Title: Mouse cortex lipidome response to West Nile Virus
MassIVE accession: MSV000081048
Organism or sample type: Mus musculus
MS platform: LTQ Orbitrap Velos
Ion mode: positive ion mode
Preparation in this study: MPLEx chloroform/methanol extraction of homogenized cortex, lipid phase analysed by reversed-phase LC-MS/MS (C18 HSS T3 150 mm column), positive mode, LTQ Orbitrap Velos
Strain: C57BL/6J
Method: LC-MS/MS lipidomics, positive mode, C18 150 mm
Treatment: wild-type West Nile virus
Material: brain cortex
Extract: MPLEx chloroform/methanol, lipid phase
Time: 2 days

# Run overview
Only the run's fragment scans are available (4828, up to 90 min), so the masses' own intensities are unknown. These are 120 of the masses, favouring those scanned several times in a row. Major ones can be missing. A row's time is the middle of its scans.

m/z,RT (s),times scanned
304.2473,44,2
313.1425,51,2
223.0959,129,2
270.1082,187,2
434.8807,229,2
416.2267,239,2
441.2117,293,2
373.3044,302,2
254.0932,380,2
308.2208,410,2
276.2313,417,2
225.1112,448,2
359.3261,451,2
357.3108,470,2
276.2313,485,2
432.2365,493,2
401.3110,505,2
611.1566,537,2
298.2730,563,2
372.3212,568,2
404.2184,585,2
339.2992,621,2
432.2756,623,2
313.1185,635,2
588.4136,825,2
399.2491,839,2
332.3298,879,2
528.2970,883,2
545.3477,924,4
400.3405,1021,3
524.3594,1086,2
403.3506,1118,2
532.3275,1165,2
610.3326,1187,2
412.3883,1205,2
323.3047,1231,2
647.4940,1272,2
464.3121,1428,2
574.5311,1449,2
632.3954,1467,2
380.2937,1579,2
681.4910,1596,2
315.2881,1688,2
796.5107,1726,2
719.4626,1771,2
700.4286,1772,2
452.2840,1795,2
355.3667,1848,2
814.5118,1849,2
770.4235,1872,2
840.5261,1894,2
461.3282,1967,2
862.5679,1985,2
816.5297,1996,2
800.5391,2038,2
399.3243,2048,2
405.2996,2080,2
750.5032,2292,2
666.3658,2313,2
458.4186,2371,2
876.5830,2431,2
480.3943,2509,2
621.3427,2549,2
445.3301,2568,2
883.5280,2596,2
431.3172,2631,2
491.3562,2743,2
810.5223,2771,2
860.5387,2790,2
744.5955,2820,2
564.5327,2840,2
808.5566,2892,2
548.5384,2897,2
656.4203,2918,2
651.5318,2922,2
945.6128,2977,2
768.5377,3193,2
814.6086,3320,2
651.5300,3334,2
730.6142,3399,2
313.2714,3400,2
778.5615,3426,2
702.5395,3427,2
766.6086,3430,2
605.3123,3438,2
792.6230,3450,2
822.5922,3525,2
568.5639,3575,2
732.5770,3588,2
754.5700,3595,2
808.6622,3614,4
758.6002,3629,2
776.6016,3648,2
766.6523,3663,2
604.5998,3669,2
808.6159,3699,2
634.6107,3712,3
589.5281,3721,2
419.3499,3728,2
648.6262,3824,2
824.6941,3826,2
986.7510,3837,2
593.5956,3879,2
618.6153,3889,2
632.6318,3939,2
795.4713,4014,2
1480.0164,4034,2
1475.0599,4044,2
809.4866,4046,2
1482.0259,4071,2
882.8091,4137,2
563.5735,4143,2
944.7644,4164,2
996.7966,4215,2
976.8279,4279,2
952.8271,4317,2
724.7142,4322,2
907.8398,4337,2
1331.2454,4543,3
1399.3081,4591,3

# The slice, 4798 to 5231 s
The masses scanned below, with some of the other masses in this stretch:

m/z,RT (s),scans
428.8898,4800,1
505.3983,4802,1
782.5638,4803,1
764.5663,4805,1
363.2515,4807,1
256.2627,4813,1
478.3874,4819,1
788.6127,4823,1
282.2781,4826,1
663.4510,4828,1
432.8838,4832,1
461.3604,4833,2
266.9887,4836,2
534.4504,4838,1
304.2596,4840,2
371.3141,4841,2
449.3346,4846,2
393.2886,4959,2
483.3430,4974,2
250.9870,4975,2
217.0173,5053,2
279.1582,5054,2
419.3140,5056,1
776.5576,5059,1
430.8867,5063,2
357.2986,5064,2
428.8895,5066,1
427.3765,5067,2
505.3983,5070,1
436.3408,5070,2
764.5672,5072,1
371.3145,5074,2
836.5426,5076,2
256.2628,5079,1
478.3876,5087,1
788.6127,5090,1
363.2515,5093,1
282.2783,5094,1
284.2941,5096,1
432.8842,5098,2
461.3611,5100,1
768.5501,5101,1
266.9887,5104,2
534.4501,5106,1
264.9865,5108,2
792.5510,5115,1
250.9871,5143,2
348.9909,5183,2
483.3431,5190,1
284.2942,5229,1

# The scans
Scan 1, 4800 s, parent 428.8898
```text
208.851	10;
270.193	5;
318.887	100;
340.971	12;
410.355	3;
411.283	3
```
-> Tentative composition C9H16Cl6O4P+. A better scan would help confirm this.

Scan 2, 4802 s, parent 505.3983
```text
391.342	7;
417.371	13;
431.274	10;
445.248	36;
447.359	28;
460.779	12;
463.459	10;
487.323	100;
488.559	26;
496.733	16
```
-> Tentative composition C30H53N2O4+. A better scan would help confirm this. Much of the strong signal is not assigned to this ion.

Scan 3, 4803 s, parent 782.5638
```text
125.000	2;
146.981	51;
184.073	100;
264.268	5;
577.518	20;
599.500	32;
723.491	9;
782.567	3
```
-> Ion formula C42H82NNaO8P+; adduct and structure open. Estimated probability 0.97.
Annotated peaks: 782.567 precursor; 723.491 C39H73NaO8P+; 264.268 C18H34N+; 146.981 C2H5NaO4P+

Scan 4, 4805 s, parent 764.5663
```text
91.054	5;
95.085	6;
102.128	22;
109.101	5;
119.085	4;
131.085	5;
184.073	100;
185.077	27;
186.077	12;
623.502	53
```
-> Low-mass fragments fit 131.085 C10H11+, 102.128 C6H16N+, 95.085 C7H11+, 91.054 C7H7+.

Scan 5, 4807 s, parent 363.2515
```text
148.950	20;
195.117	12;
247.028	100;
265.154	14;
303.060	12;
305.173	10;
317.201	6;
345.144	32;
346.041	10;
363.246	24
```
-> Tentative composition C22H35O4+. A better scan would help confirm this. Much of the strong signal is not assigned to this ion.

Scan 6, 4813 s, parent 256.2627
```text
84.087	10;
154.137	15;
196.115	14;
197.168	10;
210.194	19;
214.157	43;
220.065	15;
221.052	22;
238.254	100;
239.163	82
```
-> Tentative composition C16H34NO+.

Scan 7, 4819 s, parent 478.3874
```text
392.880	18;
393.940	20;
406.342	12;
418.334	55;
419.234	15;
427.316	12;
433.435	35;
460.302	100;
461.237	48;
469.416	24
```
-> Tentative composition C29H52NO4+.

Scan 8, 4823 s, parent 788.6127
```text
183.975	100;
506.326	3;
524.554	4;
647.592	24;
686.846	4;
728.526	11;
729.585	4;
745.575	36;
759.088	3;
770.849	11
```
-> Tentative composition C44H87NO8P+.

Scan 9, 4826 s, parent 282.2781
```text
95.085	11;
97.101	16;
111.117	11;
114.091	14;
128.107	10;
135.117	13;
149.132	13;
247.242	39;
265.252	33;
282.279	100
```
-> Tentatively the lipid FA 18:1 amide (C18H35NO, [M+H]+). Estimated probability 0.53.
Annotated peaks: 282.279 precursor; 265.252 C18H33O+; 247.242 C18H31+; 149.132 C11H17+; 135.117 C10H15+; 128.107 C7H14NO+; 114.091 C6H12NO+; 111.117 C8H15+; 97.101 C7H13+; 95.085 C7H11+

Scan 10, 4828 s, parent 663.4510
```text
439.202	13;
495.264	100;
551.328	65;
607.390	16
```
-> [M+H]+ of C42H63O4P, probably Tris(2,4-di-tert-butylphenyl)phosphate, CC(C)(C)c1ccc(OP(=O)(Oc2ccc(C(C)(C)C)cc2C(C)(C)C)Oc2ccc(C(C)(C)C)cc2C(C)(C)C)c(C(C)(C)C)c1. Estimated probability 0.80. Class: Organic phosphoric acids and derivatives.
Annotated peaks: 607.390 C38H56O4P+; 551.328 C34H48O4P+; 495.264 C30H40O4P+; 439.202 C26H32O4P+
Structure candidates for C42H63O4P [M+H]+, most likely first: Tris(2,4-di-tert-butylphenyl)phosphate, CC(C)(C)c1ccc(OP(=O)(Oc2ccc(C(C)(C)C)cc2C(C)(C)C)Oc2ccc(C(C)(C)C)cc2C(C)(C)C)c(C(C)(C)C)c1 0.80; tris(3,5-ditert-butylphenyl) phosphate, CC(C)(C)c1cc(OP(=O)(Oc2cc(C(C)(C)C)cc(C(C)(C)C)c2)Oc2cc(C(C)(C)C)cc(C(C)(C)C)c2)cc(C(C)(C)C)c1 0.04; something else 0.16

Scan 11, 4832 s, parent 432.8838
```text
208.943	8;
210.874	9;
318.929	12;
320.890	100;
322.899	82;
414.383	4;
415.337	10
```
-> Likely inorganic or metal-containing ion. A better scan would help confirm this. Estimated probability 0.78.

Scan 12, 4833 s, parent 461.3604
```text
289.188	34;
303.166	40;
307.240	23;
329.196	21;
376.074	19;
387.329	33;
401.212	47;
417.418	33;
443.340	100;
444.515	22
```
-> Tentative composition C29H49O4+. A better scan would help confirm this.

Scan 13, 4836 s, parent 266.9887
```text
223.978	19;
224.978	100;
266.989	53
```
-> Likely inorganic or metal-containing ion. Estimated probability 0.80.

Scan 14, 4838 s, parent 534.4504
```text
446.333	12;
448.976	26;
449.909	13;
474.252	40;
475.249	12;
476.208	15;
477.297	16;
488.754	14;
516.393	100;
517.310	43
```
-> Tentative composition C33H60NO4+. A better scan would help confirm this. Much of the strong signal is not assigned to this ion.

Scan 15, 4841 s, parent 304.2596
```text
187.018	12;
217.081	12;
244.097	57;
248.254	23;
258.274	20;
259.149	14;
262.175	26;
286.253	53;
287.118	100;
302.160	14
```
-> Ion formula C18H35NNaO+; adduct and structure open. This ion alone may not settle the call. Much of the strong signal is not assigned to this ion.

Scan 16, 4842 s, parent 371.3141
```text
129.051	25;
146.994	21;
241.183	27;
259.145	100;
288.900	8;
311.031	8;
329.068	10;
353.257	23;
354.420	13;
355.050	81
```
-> Ion formula C22H43O4+; adduct and structure open. A better scan would help confirm this. Much of the strong signal is not assigned to this ion.

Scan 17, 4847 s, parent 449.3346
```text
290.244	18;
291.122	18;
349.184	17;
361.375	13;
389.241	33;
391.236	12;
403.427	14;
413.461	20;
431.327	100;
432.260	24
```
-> Tentative composition C26H45N2O4+.

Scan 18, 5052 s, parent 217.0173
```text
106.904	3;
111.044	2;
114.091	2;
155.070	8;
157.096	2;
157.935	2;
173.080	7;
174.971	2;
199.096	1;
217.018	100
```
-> Neutral losses: C3H6 to 174.971. Low-mass fragments fit 111.044 C6H7O2+.

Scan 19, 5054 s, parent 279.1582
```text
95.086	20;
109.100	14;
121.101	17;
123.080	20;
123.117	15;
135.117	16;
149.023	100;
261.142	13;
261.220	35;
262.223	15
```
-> Likely formula C16H22O4 ([M+H]+, ion C16H23O4+). Estimated probability 0.90. Class: Benzene and substituted derivatives.
Annotated peaks: 149.023 C8H5O3+; 135.117 C10H15+; 123.117 C9H15+; 123.080 C8H11O+; 121.101 C9H13+; 109.100 C8H13+; 95.086 C7H11+
Structure candidates for C16H22O4 [M+H]+, most likely first: Dibutyl phthalate, CCCCOC(=O)c1ccccc1C(=O)OCCCC 0.10; something else 0.90

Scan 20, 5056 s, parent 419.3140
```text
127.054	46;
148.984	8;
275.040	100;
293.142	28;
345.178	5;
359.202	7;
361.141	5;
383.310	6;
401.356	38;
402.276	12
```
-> Ion formula C26H43O4+; adduct and structure open. A better scan would help confirm this. Much of the strong signal is not assigned to this ion.

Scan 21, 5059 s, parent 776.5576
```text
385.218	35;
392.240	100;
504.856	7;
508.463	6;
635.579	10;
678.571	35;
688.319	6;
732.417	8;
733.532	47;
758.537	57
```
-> Tentative composition C45H79NO7P+. A better scan would help confirm this.

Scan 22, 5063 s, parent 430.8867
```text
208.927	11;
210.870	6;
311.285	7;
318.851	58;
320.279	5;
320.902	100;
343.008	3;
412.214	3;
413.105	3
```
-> Likely inorganic or metal-containing ion. A better scan would help confirm this. Estimated probability 0.78.

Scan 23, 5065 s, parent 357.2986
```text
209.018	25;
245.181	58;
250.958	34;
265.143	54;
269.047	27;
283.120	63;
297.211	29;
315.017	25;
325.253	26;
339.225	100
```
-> Tentative composition C21H41O4+. A better scan would help confirm this. Much of the strong signal is not assigned to this ion.

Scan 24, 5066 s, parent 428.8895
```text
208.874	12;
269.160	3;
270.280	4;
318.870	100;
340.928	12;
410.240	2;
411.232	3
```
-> Ion formula C9H16Cl6O4P+; adduct and structure open. A better scan would help confirm this. Much of the strong signal is not assigned to this ion.

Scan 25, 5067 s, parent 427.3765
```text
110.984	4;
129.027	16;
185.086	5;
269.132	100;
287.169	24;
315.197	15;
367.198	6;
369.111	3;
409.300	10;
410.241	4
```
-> Ion formula C26H51O4+; adduct and structure open. A better scan would help confirm this. Much of the strong signal is not assigned to this ion.

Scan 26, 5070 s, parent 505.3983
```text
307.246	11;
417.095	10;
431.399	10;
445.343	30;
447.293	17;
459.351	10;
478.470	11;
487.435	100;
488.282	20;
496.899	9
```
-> Tentative composition C30H53N2O4+. A better scan would help confirm this.

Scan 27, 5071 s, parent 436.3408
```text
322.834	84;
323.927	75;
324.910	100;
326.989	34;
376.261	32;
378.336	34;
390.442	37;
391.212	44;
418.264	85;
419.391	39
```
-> Tentative composition C26H46NO4+. Much of the strong signal is not assigned to this ion.

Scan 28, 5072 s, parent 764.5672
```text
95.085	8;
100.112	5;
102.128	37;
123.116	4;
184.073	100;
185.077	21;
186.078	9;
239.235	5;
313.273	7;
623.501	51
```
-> Low-mass fragments fit 102.128 C6H16N+, 95.085 C7H11+.

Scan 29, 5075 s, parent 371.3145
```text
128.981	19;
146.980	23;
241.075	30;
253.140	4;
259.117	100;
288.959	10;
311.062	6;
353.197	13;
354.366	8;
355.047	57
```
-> Ion formula C22H43O4+; adduct and structure open. A better scan would help confirm this. Much of the strong signal is not assigned to this ion.

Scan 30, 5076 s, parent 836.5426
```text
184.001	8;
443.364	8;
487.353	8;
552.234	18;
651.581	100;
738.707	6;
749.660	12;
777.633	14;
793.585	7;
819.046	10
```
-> Tentative composition C46H79NO10P+. A better scan would help confirm this.

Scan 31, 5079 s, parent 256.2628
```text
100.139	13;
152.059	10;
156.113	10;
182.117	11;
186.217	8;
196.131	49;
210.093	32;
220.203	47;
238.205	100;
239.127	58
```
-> Tentative composition C16H34NO+.

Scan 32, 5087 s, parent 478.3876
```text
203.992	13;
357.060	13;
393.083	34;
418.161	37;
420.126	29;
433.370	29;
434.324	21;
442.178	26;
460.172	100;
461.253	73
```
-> Tentative composition C29H52NO4+. A better scan would help confirm this.

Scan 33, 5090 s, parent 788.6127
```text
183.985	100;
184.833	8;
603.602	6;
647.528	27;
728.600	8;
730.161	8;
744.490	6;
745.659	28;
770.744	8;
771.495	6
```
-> Tentative composition C44H87NO8P+.

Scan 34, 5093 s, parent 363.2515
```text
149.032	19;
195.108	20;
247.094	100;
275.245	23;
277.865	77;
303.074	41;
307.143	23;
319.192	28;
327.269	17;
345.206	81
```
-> Tentative composition C22H35O4+. A better scan would help confirm this. Much of the strong signal is not assigned to this ion.

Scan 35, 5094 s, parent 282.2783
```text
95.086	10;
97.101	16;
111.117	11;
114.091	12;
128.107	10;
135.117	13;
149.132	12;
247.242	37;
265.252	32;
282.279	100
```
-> Tentatively the lipid FA 18:1 amide (C18H35NO, [M+H]+). Estimated probability 0.53.
Annotated peaks: 282.279 precursor; 265.252 C18H33O+; 247.242 C18H31+; 149.132 C11H17+; 135.117 C10H15+; 128.107 C7H14NO+; 114.091 C6H12NO+; 111.117 C8H15+; 97.101 C7H13+; 95.086 C7H11+

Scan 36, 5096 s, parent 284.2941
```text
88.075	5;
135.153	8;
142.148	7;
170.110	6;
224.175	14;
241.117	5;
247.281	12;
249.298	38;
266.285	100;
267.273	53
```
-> Ion formula C18H38NO+; adduct and structure open.

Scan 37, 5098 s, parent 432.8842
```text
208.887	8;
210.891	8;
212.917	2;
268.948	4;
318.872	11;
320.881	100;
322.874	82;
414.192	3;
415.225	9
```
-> Likely inorganic or metal-containing ion. A better scan would help confirm this. Estimated probability 0.78.

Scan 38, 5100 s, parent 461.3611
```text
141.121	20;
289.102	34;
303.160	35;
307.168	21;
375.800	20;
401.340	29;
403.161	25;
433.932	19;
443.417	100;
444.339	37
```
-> Tentative composition C29H49O4+. A better scan would help confirm this. Much of the strong signal is not assigned to this ion.

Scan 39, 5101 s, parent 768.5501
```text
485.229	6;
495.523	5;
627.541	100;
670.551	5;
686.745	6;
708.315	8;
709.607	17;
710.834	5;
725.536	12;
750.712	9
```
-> Tentative composition C43H79NO8P+.

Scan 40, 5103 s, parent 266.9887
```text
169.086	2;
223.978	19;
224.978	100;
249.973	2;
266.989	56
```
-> Likely inorganic or metal-containing ion. Estimated probability 0.80.

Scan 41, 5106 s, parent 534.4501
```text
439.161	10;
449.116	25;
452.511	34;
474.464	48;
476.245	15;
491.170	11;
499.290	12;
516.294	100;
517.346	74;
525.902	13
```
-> Tentative composition C33H60NO4+. A better scan would help confirm this. Much of the strong signal is not assigned to this ion.

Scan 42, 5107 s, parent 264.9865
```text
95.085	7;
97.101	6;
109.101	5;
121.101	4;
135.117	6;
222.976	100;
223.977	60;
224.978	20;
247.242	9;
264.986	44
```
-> Neutral losses: C2H2O to 222.976.

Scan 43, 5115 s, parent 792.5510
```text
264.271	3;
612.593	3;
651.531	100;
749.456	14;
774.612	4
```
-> Lipid: PE 40:6 (C45H78NO8P, [M+H]+).

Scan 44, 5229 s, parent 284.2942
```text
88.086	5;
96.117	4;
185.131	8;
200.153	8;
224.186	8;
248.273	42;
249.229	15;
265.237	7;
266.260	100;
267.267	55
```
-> Ion formula C18H38NO+; adduct and structure open. Estimated probability 0.94.
Annotated peaks: 267.267 C18H35O+

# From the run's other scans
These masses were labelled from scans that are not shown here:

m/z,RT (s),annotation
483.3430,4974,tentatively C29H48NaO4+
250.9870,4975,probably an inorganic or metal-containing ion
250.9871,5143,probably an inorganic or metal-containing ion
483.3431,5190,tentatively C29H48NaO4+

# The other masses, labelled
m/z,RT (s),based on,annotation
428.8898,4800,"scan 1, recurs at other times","tentatively C9H16Cl6O4P+ (perhaps background, or a peak's tail)"
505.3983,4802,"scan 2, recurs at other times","tentatively C30H53N2O4+ (the spectrum may be mixed) (perhaps background, or a peak's tail)"
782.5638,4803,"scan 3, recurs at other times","C42H82NNaO8P+ (perhaps background, or a peak's tail)"
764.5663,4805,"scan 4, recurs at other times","not assigned (perhaps background, or a peak's tail)"
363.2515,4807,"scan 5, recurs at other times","tentatively C22H35O4+ (the spectrum may be mixed) (perhaps background, or a peak's tail)"
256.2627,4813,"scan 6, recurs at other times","tentatively C16H34NO+ (perhaps background, or a peak's tail)"
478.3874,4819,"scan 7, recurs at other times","tentatively C29H52NO4+ (perhaps background, or a peak's tail)"
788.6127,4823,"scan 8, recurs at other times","tentatively C44H87NO8P+ (perhaps background, or a peak's tail)"
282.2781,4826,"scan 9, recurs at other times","tentatively FA 18:1 amide, C18H35NO [M+H]+, usually a lab contaminant (perhaps background, or a peak's tail)"
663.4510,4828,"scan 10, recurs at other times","likely Tris(2,4-di-tert-butylphenyl)phosphate, C42H63O4P [M+H]+, usually a lab contaminant (perhaps background, or a peak's tail)"
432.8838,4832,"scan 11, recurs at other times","probably an inorganic or metal-containing ion (perhaps background, or a peak's tail)"
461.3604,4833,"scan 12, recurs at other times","tentatively C29H49O4+ (perhaps background, or a peak's tail)"
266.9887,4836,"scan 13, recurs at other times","probably an inorganic or metal-containing ion (perhaps background, or a peak's tail)"
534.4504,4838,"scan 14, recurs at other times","tentatively C33H60NO4+ (the spectrum may be mixed) (perhaps background, or a peak's tail)"
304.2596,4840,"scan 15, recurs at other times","probably C18H35NNaO+ (the spectrum may be mixed) (perhaps background, or a peak's tail)"
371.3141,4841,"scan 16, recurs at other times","probably C22H43O4+ (the spectrum may be mixed) (perhaps background, or a peak's tail)"
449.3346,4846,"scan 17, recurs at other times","tentatively C26H45N2O4+ (perhaps background, or a peak's tail)"
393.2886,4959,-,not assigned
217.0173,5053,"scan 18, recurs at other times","not assigned (perhaps background, or a peak's tail)"
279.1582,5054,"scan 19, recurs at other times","probably C16H22O4 [M+H]+ (perhaps background, or a peak's tail)"
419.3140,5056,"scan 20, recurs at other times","probably C26H43O4+ (the spectrum may be mixed) (perhaps background, or a peak's tail)"
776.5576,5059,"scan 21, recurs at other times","tentatively C45H79NO7P+ (perhaps background, or a peak's tail)"
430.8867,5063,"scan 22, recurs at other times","probably an inorganic or metal-containing ion (perhaps background, or a peak's tail)"
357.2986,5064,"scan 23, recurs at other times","tentatively C21H41O4+ (the spectrum may be mixed) (perhaps background, or a peak's tail)"
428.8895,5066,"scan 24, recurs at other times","probably C9H16Cl6O4P+ (the spectrum may be mixed) (perhaps background, or a peak's tail)"
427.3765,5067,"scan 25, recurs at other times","probably C26H51O4+ (the spectrum may be mixed) (perhaps background, or a peak's tail)"
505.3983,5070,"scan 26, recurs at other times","tentatively C30H53N2O4+ (perhaps background, or a peak's tail)"
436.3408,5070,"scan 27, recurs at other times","tentatively C26H46NO4+ (the spectrum may be mixed) (perhaps background, or a peak's tail)"
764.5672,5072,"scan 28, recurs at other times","not assigned (perhaps background, or a peak's tail)"
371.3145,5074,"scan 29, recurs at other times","probably C22H43O4+ (the spectrum may be mixed) (perhaps background, or a peak's tail)"
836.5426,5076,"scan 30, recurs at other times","tentatively C46H79NO10P+ (perhaps background, or a peak's tail)"
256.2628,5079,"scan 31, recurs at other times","tentatively C16H34NO+ (perhaps background, or a peak's tail)"
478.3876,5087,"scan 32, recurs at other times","tentatively C29H52NO4+ (perhaps background, or a peak's tail)"
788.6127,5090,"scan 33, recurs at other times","tentatively C44H87NO8P+ (perhaps background, or a peak's tail)"
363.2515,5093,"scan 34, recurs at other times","tentatively C22H35O4+ (the spectrum may be mixed) (perhaps background, or a peak's tail)"
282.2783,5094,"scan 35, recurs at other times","tentatively FA 18:1 amide, C18H35NO [M+H]+, usually a lab contaminant (perhaps background, or a peak's tail)"
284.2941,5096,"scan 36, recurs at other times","probably C18H38NO+ (perhaps background, or a peak's tail)"
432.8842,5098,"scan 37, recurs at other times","probably an inorganic or metal-containing ion (perhaps background, or a peak's tail)"
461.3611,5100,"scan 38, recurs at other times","tentatively C29H49O4+ (the spectrum may be mixed) (perhaps background, or a peak's tail)"
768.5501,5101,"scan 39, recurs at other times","tentatively C43H79NO8P+ (perhaps background, or a peak's tail)"
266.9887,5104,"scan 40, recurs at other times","probably an inorganic or metal-containing ion (perhaps background, or a peak's tail)"
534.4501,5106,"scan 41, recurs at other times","tentatively C33H60NO4+ (the spectrum may be mixed) (perhaps background, or a peak's tail)"
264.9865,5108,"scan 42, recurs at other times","not assigned (perhaps background, or a peak's tail)"
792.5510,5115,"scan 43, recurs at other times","PE 40:6, C45H78NO8P [M+H]+ (perhaps background, or a peak's tail)"
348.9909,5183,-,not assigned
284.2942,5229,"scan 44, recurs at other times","C18H38NO+ (perhaps background, or a peak's tail)"